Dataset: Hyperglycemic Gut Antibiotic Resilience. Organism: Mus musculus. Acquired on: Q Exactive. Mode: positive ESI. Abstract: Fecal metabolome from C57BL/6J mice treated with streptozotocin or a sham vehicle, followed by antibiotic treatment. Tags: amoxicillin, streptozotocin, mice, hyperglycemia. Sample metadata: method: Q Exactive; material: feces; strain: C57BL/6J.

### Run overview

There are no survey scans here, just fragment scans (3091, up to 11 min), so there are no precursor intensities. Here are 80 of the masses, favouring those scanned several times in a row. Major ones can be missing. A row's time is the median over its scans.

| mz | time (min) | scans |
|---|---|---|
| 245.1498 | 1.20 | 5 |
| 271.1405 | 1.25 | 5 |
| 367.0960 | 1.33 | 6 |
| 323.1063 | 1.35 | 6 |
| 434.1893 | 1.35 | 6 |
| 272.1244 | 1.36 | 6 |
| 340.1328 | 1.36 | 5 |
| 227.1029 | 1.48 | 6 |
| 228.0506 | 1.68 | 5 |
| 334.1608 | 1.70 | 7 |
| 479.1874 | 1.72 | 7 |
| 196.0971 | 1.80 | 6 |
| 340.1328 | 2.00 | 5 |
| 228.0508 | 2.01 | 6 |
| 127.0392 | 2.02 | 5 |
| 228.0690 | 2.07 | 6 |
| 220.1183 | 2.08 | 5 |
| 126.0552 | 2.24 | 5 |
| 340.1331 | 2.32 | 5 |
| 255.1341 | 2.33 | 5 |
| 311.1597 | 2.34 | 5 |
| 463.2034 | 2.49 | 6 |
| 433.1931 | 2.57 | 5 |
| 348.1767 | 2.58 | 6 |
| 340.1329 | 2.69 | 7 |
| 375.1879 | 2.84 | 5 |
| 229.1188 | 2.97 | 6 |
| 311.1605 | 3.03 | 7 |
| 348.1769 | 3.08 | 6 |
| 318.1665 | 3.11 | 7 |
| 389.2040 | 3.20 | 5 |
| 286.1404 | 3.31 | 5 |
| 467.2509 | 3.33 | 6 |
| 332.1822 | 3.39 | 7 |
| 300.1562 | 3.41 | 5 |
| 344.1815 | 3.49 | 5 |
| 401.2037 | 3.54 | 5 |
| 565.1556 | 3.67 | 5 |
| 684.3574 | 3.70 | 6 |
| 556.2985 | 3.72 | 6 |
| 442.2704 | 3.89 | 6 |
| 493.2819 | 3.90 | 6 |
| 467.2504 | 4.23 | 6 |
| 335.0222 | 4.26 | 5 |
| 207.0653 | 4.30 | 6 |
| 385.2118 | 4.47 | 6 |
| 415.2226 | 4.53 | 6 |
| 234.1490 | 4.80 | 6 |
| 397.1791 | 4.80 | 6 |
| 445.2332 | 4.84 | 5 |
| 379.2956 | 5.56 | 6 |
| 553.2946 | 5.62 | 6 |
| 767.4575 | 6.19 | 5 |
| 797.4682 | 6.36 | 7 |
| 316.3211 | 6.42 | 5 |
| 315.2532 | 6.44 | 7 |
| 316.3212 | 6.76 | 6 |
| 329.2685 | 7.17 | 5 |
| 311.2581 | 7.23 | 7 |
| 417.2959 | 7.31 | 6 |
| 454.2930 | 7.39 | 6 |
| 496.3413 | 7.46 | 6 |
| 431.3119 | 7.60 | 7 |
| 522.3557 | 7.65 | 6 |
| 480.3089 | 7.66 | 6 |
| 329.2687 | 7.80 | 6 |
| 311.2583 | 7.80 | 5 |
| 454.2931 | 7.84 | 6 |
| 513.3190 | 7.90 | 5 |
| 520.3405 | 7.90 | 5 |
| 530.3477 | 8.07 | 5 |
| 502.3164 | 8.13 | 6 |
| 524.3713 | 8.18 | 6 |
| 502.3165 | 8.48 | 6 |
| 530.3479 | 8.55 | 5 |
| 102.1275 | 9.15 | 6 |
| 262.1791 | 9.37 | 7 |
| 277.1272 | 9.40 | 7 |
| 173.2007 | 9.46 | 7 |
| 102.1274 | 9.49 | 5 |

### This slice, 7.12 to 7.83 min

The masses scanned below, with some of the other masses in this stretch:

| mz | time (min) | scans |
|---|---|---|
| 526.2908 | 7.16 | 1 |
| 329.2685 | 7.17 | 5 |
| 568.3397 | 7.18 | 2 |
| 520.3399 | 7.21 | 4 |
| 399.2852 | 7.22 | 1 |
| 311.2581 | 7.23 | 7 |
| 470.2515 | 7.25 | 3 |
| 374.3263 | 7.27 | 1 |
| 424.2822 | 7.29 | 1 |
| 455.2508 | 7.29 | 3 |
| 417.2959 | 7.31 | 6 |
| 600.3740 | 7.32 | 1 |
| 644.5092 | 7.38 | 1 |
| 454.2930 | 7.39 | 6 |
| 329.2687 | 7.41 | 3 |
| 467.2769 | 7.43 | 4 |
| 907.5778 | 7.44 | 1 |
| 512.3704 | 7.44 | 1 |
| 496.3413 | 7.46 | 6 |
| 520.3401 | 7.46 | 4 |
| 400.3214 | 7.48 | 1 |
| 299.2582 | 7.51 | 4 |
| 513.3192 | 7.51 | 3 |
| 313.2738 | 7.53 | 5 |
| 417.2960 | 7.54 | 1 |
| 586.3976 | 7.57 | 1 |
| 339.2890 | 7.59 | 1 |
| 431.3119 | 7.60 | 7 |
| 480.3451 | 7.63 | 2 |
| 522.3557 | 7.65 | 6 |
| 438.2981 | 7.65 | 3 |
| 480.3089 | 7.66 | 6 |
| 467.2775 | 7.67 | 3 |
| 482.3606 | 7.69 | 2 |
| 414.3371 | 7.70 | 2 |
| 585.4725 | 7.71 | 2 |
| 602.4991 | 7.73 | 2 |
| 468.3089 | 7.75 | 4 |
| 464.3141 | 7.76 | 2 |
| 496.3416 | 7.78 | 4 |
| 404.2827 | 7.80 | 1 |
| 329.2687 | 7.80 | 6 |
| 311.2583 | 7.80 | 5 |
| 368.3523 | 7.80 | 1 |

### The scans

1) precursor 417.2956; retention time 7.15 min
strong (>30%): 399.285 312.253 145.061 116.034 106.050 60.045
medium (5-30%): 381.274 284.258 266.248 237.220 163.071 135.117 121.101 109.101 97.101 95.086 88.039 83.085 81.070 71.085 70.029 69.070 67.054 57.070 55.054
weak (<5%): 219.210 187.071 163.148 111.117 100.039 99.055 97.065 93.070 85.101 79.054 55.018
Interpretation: Likely formula C21H40N2O6 ([M+H]+, ion C21H41N2O6+). (p = 0.98).
Candidates for C21H40N2O6 [M+H]+, with the chance of each: CCCCCCCCCCCCCC(O)CC(=O)NCC(=O)NC(CO)C(=O)O (in silico) (15%); CC(C)CCCCCCCCCCC(O)CC(=O)NCC(=O)NC(CO)C(=O)O (in silico) (6%); other (79%)
Annotated peaks: 55.018: C3H3O+; 55.054: C4H7+; 57.070: C4H9+; 60.045: C2H6NO+; 67.054: C5H7+; 69.070: C5H9+; 70.029: C3H4NO+; 71.085: C5H11+; 79.054: C6H7+; 81.070: C6H9+; 83.085: C6H11+; 88.039: C3H6NO2+; 93.070: C7H9+; 95.086: C7H11+; 97.101: C7H13+; 106.050: C3H8NO3+; 109.101: C8H13+; 116.034: C4H6NO3+; 121.101: C9H13+; 135.117: C10H15+; 145.061: C5H9N2O3+; 163.071: C5H11N2O4+; 187.071: C7H11N2O4+; 237.220: C16H29O+; 266.248: C17H32NO+; 284.258: C17H34NO2+; 312.253: C18H34NO3+; 381.274: C21H37N2O4+ (2 H2O lost); 399.285: C21H39N2O5+ (H2O lost)

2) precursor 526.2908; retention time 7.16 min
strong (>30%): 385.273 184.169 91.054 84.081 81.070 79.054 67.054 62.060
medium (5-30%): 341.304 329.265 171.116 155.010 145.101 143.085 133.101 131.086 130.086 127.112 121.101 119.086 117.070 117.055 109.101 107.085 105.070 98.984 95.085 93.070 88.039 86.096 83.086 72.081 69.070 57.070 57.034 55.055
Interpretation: Level 3: LPE 22:6 | C27H44NO7P | [M+H]+.
Annotated peaks: 55.055: C4H7+; 57.034: C3H5O+; 57.070: C4H9+; 62.060: C2H8NO+; 67.054: C5H7+; 69.070: C5H9+; 72.081: C4H10N+; 79.054: C6H7+; 81.070: C6H9+; 83.086: C6H11+; 84.081: C5H10N+; 88.039: C3H6NO2+; 91.054: C7H7+; 93.070: C7H9+; 95.085: C7H11+; 98.984: H4O4P+; 105.070: C8H9+; 107.085: C8H11+; 109.101: C8H13+; 117.055: C5H9O3+; 117.070: C9H9+; 119.086: C9H11+; 121.101: C9H13+; 127.112: C8H15O+; 130.086: C6H12NO2+; 131.086: C10H11+; 133.101: C10H13+; 143.085: C11H11+; 145.101: C11H13+; 155.010: C3H8O5P+; 171.116: C13H15+; 184.169: C11H22NO+; 341.304: C21H41O3+; 385.273: C25H37O3+

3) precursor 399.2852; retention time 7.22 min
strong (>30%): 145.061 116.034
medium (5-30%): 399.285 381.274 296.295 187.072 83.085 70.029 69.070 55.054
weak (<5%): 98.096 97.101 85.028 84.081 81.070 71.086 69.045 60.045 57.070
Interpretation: Ion formula C21H39N2O5+; adduct and structure open. (p = 0.92). Likely class: Carboxylic acids and derivatives.
Annotated peaks: 55.054: C4H7+; 57.070: C4H9+; 69.070: C5H9+; 70.029: C3H4NO+; 83.085: C6H11+; 84.081: C5H10N+; 97.101: C7H13+; 116.034: C4H6NO3+; 145.061: C5H9N2O3+; 187.072: C7H11N2O4+; 296.295: C19H38NO+; 381.274: C21H37N2O4+ (H2O lost); 399.285: C21H39N2O5+ (precursor)

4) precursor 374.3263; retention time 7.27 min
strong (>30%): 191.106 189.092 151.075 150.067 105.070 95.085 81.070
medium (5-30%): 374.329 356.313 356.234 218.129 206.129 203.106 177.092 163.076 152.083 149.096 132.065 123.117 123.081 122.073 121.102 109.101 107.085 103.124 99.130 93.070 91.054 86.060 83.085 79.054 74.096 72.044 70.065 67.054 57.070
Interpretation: Formula only (level 4): ion C21H44NO4+; adduct uncertain.
Annotated peaks: 57.070: C4H9+; 67.054: C5H7+; 70.065: C4H8N+; 72.044: C3H6NO+; 74.096: C4H12N+; 79.054: C6H7+; 81.070: C6H9+; 83.085: C6H11+; 86.060: C4H8NO+; 91.054: C7H7+; 93.070: C7H9+; 95.085: C7H11+; 105.070: C8H9+; 107.085: C8H11+; 109.101: C8H13+; 121.102: C9H13+; 122.073: C8H10O+•; 123.081: C8H11O+; 123.117: C9H15+; 132.065: C5H10NO3+; 149.096: C10H13O+; 151.075: C9H11O2+; 152.083: C9H12O2+•; 374.329: C21H44NO4+ (precursor)

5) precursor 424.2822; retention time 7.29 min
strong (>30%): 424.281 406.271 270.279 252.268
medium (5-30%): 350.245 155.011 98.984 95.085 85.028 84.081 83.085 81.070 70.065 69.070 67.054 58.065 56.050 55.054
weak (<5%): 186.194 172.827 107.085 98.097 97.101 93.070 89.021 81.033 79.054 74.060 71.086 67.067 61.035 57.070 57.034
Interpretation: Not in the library, but it fragments like LPE O-16:1 offset by -14.0157 = -CH2. (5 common, 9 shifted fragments) That gives C20H42NO6P ([M+H]+). Suggests one CH2 fewer (demethylated form or lower homolog). Treat the relationship as a lead only.
Annotated peaks: 67.054: C5H7+; 69.070: C5H9+; 70.065: C4H8N+; 71.086: C5H11+; 79.054: C6H7+; 81.070: C6H9+; 83.085: C6H11+; 84.081: C5H10N+; 95.085: C7H11+; 97.101: C7H13+; 98.097: C6H12N+; 98.984: H4O4P+; 155.011: C3H8O5P+; 252.268: C17H34N+; 270.279: C17H36NO+; 350.245: C17H37NO4P+ (C3H6O2 lost); 406.271: C20H41NO5P+ (H2O lost); 424.281: C20H43NO6P+ (precursor)

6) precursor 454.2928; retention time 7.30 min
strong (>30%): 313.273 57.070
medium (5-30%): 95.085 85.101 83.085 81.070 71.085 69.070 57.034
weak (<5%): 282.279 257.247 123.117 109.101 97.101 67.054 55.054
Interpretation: LPE 16:0, C21H44NO7P, [M+H]+; lysophosphatidylethanolamine by its class-specific fragments.
Annotated peaks: 55.054: C4H7+; 57.034: C3H5O+; 57.070: C4H9+; 67.054: C5H7+; 69.070: C5H9+; 71.085: C5H11+; 81.070: C6H9+; 83.085: C6H11+; 85.101: C6H13+; 95.085: C7H11+; 109.101: C8H13+; 313.273: C19H37O3+

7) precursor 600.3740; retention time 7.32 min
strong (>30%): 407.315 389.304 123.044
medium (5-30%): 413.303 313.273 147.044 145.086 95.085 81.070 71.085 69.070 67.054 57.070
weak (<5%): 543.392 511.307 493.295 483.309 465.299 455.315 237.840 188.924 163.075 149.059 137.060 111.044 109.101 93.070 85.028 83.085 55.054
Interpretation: Best ion formula, uncertain: C31H54NO10+. (p = 0.64).
Candidates for C31H50O10 [M+NH4]+, with the chance of each: O=C(O)CCCCCCCCCCCCCCCCCCc1cc(O)cc(OC2OC(C(=O)O)C(O)C(O)C2O)c1 (in silico) (11%); other (89%)
Annotated peaks: 55.054: C4H7+; 57.070: C4H9+; 67.054: C5H7+; 69.070: C5H9+; 71.085: C5H11+; 81.070: C6H9+; 95.085: C7H11+; 123.044: C7H7O2+; 137.060: C8H9O2+; 145.086: C7H13O3+; 147.044: C9H7O2+; 149.059: C9H9O2+; 313.273: C19H37O3+; 389.304: C25H41O3+; 407.315: C25H43O4+; 455.315: C29H43O4+

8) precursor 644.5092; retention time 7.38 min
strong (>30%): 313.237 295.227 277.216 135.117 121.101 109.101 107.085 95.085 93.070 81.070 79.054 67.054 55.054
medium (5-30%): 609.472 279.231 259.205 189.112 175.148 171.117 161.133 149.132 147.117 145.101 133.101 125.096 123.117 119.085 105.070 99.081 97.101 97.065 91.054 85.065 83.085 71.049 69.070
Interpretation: Likely formula C36H66O8 ([M+NH4]+, ion C36H70NO8+). (p = 0.95). Likely class: Fatty Acyls.
Annotated peaks: 55.054: C4H7+; 67.054: C5H7+; 69.070: C5H9+; 71.049: C4H7O+; 79.054: C6H7+; 81.070: C6H9+; 83.085: C6H11+; 85.065: C5H9O+; 91.054: C7H7+; 93.070: C7H9+; 95.085: C7H11+; 97.065: C6H9O+; 97.101: C7H13+; 99.081: C6H11O+; 105.070: C8H9+; 107.085: C8H11+; 109.101: C8H13+; 119.085: C9H11+; 121.101: C9H13+; 123.117: C9H15+; 125.096: C8H13O+; 133.101: C10H13+; 135.117: C10H15+; 145.101: C11H13+; 147.117: C11H15+; 149.132: C11H17+; 161.133: C12H17+; 171.117: C13H15+; 175.148: C13H19+; 189.112: C9H17O4+; 259.205: C18H27O+; 277.216: C18H29O2+; 279.231: C18H31O2+; 295.227: C18H31O3+; 313.237: C18H33O4+; 609.472: C36H65O7+ (H2O + NH3 lost)

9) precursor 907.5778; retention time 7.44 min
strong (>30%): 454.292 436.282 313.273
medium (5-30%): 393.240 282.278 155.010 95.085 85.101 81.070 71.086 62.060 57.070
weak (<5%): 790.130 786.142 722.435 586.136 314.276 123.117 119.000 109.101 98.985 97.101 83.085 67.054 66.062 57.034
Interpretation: Elutes with scan 6, and the two masses fit one molecule, C21H44NO7P, as [M+H]+ there and [2M+H]+ here. The ion is then C42H89N2O14P2+.
Annotated peaks: 57.070: C4H9+; 62.060: C2H8NO+; 71.086: C5H11+; 81.070: C6H9+; 85.101: C6H13+; 95.085: C7H11+; 109.101: C8H13+; 155.010: C3H8O5P+; 282.278: C18H36NO+; 313.273: C19H37O3+; 436.282: C21H43NO6P+; 454.292: C21H45NO7P+

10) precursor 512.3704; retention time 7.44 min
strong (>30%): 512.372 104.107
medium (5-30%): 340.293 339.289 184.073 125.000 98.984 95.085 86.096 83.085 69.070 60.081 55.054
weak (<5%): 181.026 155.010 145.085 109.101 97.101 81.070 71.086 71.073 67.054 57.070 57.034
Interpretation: Likely formula C25H54NO7P ([M+H]+, ion C25H55NO7P+). (p = 0.90). Likely class: Glycerophospholipids.
Annotated peaks: 55.054: C4H7+; 60.081: C3H10N+; 69.070: C5H9+; 83.085: C6H11+; 86.096: C5H12N+; 95.085: C7H11+; 98.984: H4O4P+; 104.107: C5H14NO+; 125.000: C2H6O4P+; 155.010: C3H8O5P+; 184.073: C5H15NO4P+; 512.372: C25H55NO7P+ (precursor)

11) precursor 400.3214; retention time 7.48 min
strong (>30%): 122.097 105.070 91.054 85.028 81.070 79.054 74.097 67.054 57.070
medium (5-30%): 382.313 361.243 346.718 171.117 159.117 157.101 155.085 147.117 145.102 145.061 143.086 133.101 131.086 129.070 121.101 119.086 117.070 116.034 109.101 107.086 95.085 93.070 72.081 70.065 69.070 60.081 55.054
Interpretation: Best ion formula, uncertain: C26H42NO2+. (p = 0.74).
Annotated peaks: 55.054: C4H7+; 57.070: C4H9+; 60.081: C3H10N+; 67.054: C5H7+; 69.070: C5H9+; 70.065: C4H8N+; 72.081: C4H10N+; 74.097: C4H12N+; 79.054: C6H7+; 81.070: C6H9+; 85.028: C4H5O2+; 91.054: C7H7+; 93.070: C7H9+; 95.085: C7H11+; 105.070: C8H9+; 107.086: C8H11+; 109.101: C8H13+; 117.070: C9H9+; 119.086: C9H11+; 121.101: C9H13+; 122.097: C8H12N+; 129.070: C10H9+; 131.086: C10H11+; 133.101: C10H13+; 143.086: C11H11+; 145.102: C11H13+; 147.117: C11H15+; 155.085: C12H11+; 157.101: C12H13+; 159.117: C12H15+; 171.117: C13H15+

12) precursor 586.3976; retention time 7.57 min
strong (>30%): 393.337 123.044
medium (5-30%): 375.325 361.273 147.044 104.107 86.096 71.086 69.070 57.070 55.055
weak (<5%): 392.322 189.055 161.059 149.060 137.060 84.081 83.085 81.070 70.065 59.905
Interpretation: Likely formula C31H52O9 ([M+NH4]+, ion C31H56NO9+). (p = 0.94).
Annotated peaks: 55.055: C4H7+; 57.070: C4H9+; 69.070: C5H9+; 71.086: C5H11+; 123.044: C7H7O2+; 137.060: C8H9O2+; 147.044: C9H7O2+; 189.055: C11H9O3+; 361.273: C23H37O3+; 375.325: C25H43O2+; 393.337: C25H45O3+

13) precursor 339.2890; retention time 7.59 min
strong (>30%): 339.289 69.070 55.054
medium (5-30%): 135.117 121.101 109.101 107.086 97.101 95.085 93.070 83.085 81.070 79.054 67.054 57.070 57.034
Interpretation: Ion formula C21H39O3+; adduct and structure open. (p = 1.00). Likely class: Glycerolipids. May be an in-source fragment.
Annotated peaks: 55.054: C4H7+; 57.034: C3H5O+; 57.070: C4H9+; 67.054: C5H7+; 69.070: C5H9+; 79.054: C6H7+; 81.070: C6H9+; 83.085: C6H11+; 93.070: C7H9+; 95.085: C7H11+; 97.101: C7H13+; 107.086: C8H11+; 109.101: C8H13+; 121.101: C9H13+; 135.117: C10H15+; 339.289: C21H39O3+ (precursor)

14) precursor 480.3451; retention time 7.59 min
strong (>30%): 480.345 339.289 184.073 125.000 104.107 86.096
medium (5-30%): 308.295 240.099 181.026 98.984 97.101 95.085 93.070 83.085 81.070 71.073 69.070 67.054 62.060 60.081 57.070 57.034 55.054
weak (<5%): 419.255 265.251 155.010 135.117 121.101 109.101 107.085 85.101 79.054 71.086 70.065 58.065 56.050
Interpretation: Likely formula C24H50NO6P ([M+H]+, ion C24H51NO6P+). (p = 0.89).
Annotated peaks: 55.054: C4H7+; 57.034: C3H5O+; 57.070: C4H9+; 60.081: C3H10N+; 62.060: C2H8NO+; 67.054: C5H7+; 69.070: C5H9+; 81.070: C6H9+; 83.085: C6H11+; 86.096: C5H12N+; 93.070: C7H9+; 95.085: C7H11+; 97.101: C7H13+; 98.984: H4O4P+; 104.107: C5H14NO+; 109.101: C8H13+; 121.101: C9H13+; 125.000: C2H6O4P+; 155.010: C3H8O5P+; 181.026: C5H10O5P+; 184.073: C5H15NO4P+; 240.099: C8H19NO5P+; 308.295: C20H38NO+; 339.289: C21H39O3+; 480.345: C24H51NO6P+ (precursor)

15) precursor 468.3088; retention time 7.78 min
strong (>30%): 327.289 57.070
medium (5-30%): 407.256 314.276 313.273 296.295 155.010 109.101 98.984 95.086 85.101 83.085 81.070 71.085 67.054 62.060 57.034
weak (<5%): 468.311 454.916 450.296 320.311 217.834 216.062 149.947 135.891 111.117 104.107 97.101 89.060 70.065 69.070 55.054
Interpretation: [M+H]+ of LPE 17:0, C22H46NO7P (rule-based lipid annotation).
Annotated peaks: 57.034: C3H5O+; 57.070: C4H9+; 62.060: C2H8NO+; 67.054: C5H7+; 69.070: C5H9+; 71.085: C5H11+; 81.070: C6H9+; 83.085: C6H11+; 85.101: C6H13+; 95.086: C7H11+; 98.984: H4O4P+; 109.101: C8H13+; 155.010: C3H8O5P+; 296.295: C19H38NO+; 313.273: C19H37O3+; 327.289: C20H39O3+; 407.256: C20H40O6P+ (C2H7NO lost); 450.296: C22H45NO6P+ (H2O lost); 468.311: C22H47NO7P+ (precursor)

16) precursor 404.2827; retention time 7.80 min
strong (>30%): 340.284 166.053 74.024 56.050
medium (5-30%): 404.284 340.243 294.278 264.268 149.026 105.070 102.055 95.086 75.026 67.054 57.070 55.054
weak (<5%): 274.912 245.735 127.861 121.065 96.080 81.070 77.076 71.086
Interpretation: Likely formula C21H41NO4S ([M+H]+, ion C21H42NO4S+). (p = 0.99). Likely class: Carboxylic acids and derivatives.
Candidates for C21H41NO4S [M+H]+, with the chance of each: 2-(hexadecanoylamino)-4-methylsulfinylbutanoic acid, CCCCCCCCCCCCCCCC(=O)NC(CCS(C)=O)C(=O)O (in silico) (16%); other (84%)
Annotated peaks: 55.054: C4H7+; 56.050: C3H6N+; 57.070: C4H9+; 67.054: C5H7+; 71.086: C5H11+; 74.024: C2H4NO2+; 95.086: C7H11+; 102.055: C4H8NO2+; 105.070: C8H9+; 121.065: C8H9O+; 149.026: C5H9O3S+; 166.053: C5H12NO3S+; 264.268: C18H34N+; 294.278: C19H36NO+; 340.284: C20H38NO3+ (CH4OS lost); 404.284: C21H42NO4S+ (precursor)

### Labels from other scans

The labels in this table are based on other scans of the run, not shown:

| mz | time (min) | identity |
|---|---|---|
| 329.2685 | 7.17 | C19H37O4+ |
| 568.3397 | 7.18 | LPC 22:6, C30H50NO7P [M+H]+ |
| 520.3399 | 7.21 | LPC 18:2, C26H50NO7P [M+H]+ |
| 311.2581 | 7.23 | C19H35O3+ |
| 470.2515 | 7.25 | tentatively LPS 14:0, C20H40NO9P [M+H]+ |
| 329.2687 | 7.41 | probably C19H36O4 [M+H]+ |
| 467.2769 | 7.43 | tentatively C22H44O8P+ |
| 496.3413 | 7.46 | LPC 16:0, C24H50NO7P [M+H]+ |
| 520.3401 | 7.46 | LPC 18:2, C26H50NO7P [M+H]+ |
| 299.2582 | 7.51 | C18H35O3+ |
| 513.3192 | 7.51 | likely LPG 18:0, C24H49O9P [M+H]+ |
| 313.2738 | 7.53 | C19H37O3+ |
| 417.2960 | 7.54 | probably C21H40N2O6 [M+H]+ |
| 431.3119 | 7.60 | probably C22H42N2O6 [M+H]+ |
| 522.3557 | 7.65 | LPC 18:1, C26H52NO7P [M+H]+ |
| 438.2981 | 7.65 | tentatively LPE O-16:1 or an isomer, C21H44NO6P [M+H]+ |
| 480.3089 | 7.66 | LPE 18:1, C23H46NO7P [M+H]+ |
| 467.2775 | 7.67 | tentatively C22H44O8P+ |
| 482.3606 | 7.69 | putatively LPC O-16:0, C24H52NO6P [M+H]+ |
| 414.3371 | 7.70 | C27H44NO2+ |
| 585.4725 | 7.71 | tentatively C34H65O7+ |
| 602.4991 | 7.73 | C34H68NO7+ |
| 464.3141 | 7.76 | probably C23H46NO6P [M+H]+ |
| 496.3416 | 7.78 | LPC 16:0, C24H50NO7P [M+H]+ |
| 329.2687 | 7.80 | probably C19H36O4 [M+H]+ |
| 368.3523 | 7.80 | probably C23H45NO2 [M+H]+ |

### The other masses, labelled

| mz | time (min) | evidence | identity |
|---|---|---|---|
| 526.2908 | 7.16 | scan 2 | LPE 22:6, C27H44NO7P [M+H]+ |
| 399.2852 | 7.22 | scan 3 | C21H39N2O5+ |
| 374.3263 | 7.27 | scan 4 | C21H44NO4+ |
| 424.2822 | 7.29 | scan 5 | probably C20H42NO6P [M+H]+ |
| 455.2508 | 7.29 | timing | probably [M+K]+ of the molecule that gives 417.2959 (C21H40N2O6) |
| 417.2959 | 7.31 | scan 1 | probably C21H40N2O6 [M+H]+ |
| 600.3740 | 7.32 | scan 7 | tentatively C31H54NO10+ |
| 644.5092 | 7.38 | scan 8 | probably C36H66O8 [M+NH4]+ |
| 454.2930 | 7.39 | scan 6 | LPE 16:0, C21H44NO7P [M+H]+ |
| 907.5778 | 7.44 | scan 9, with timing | probably [2M+H]+ of the molecule that gives 454.2930 (LPE 16:0) |
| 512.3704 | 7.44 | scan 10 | probably C25H54NO7P [M+H]+ |
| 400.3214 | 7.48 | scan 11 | tentatively C26H42NO2+ |
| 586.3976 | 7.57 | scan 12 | probably C31H52O9 [M+NH4]+ |
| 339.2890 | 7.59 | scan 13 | C21H39O3+ |
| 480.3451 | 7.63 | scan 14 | probably C24H50NO6P [M+H]+ |
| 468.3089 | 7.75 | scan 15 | LPE 17:0, C22H46NO7P [M+H]+ |
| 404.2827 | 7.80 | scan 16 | probably C21H41NO4S [M+H]+ |
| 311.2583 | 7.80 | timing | probably [M+H-H2O]+ of the molecule that gives 329.2687 (C19H36O4) |

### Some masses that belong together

- At 7.31 min, 2 masses probably come from one molecule, C21H40N2O6: 417.2959 [M+H]+ and 455.2508 [M+K]+.
- At 7.39 min, 2 masses probably come from one molecule, LPE 16:0 (C21H44NO7P): 454.2930 [M+H]+ and 907.5778 [2M+H]+.
- At 7.80 min, 2 masses probably come from one molecule, C19H36O4: 329.2687 [M+H]+ and 311.2583 [M+H-H2O]+.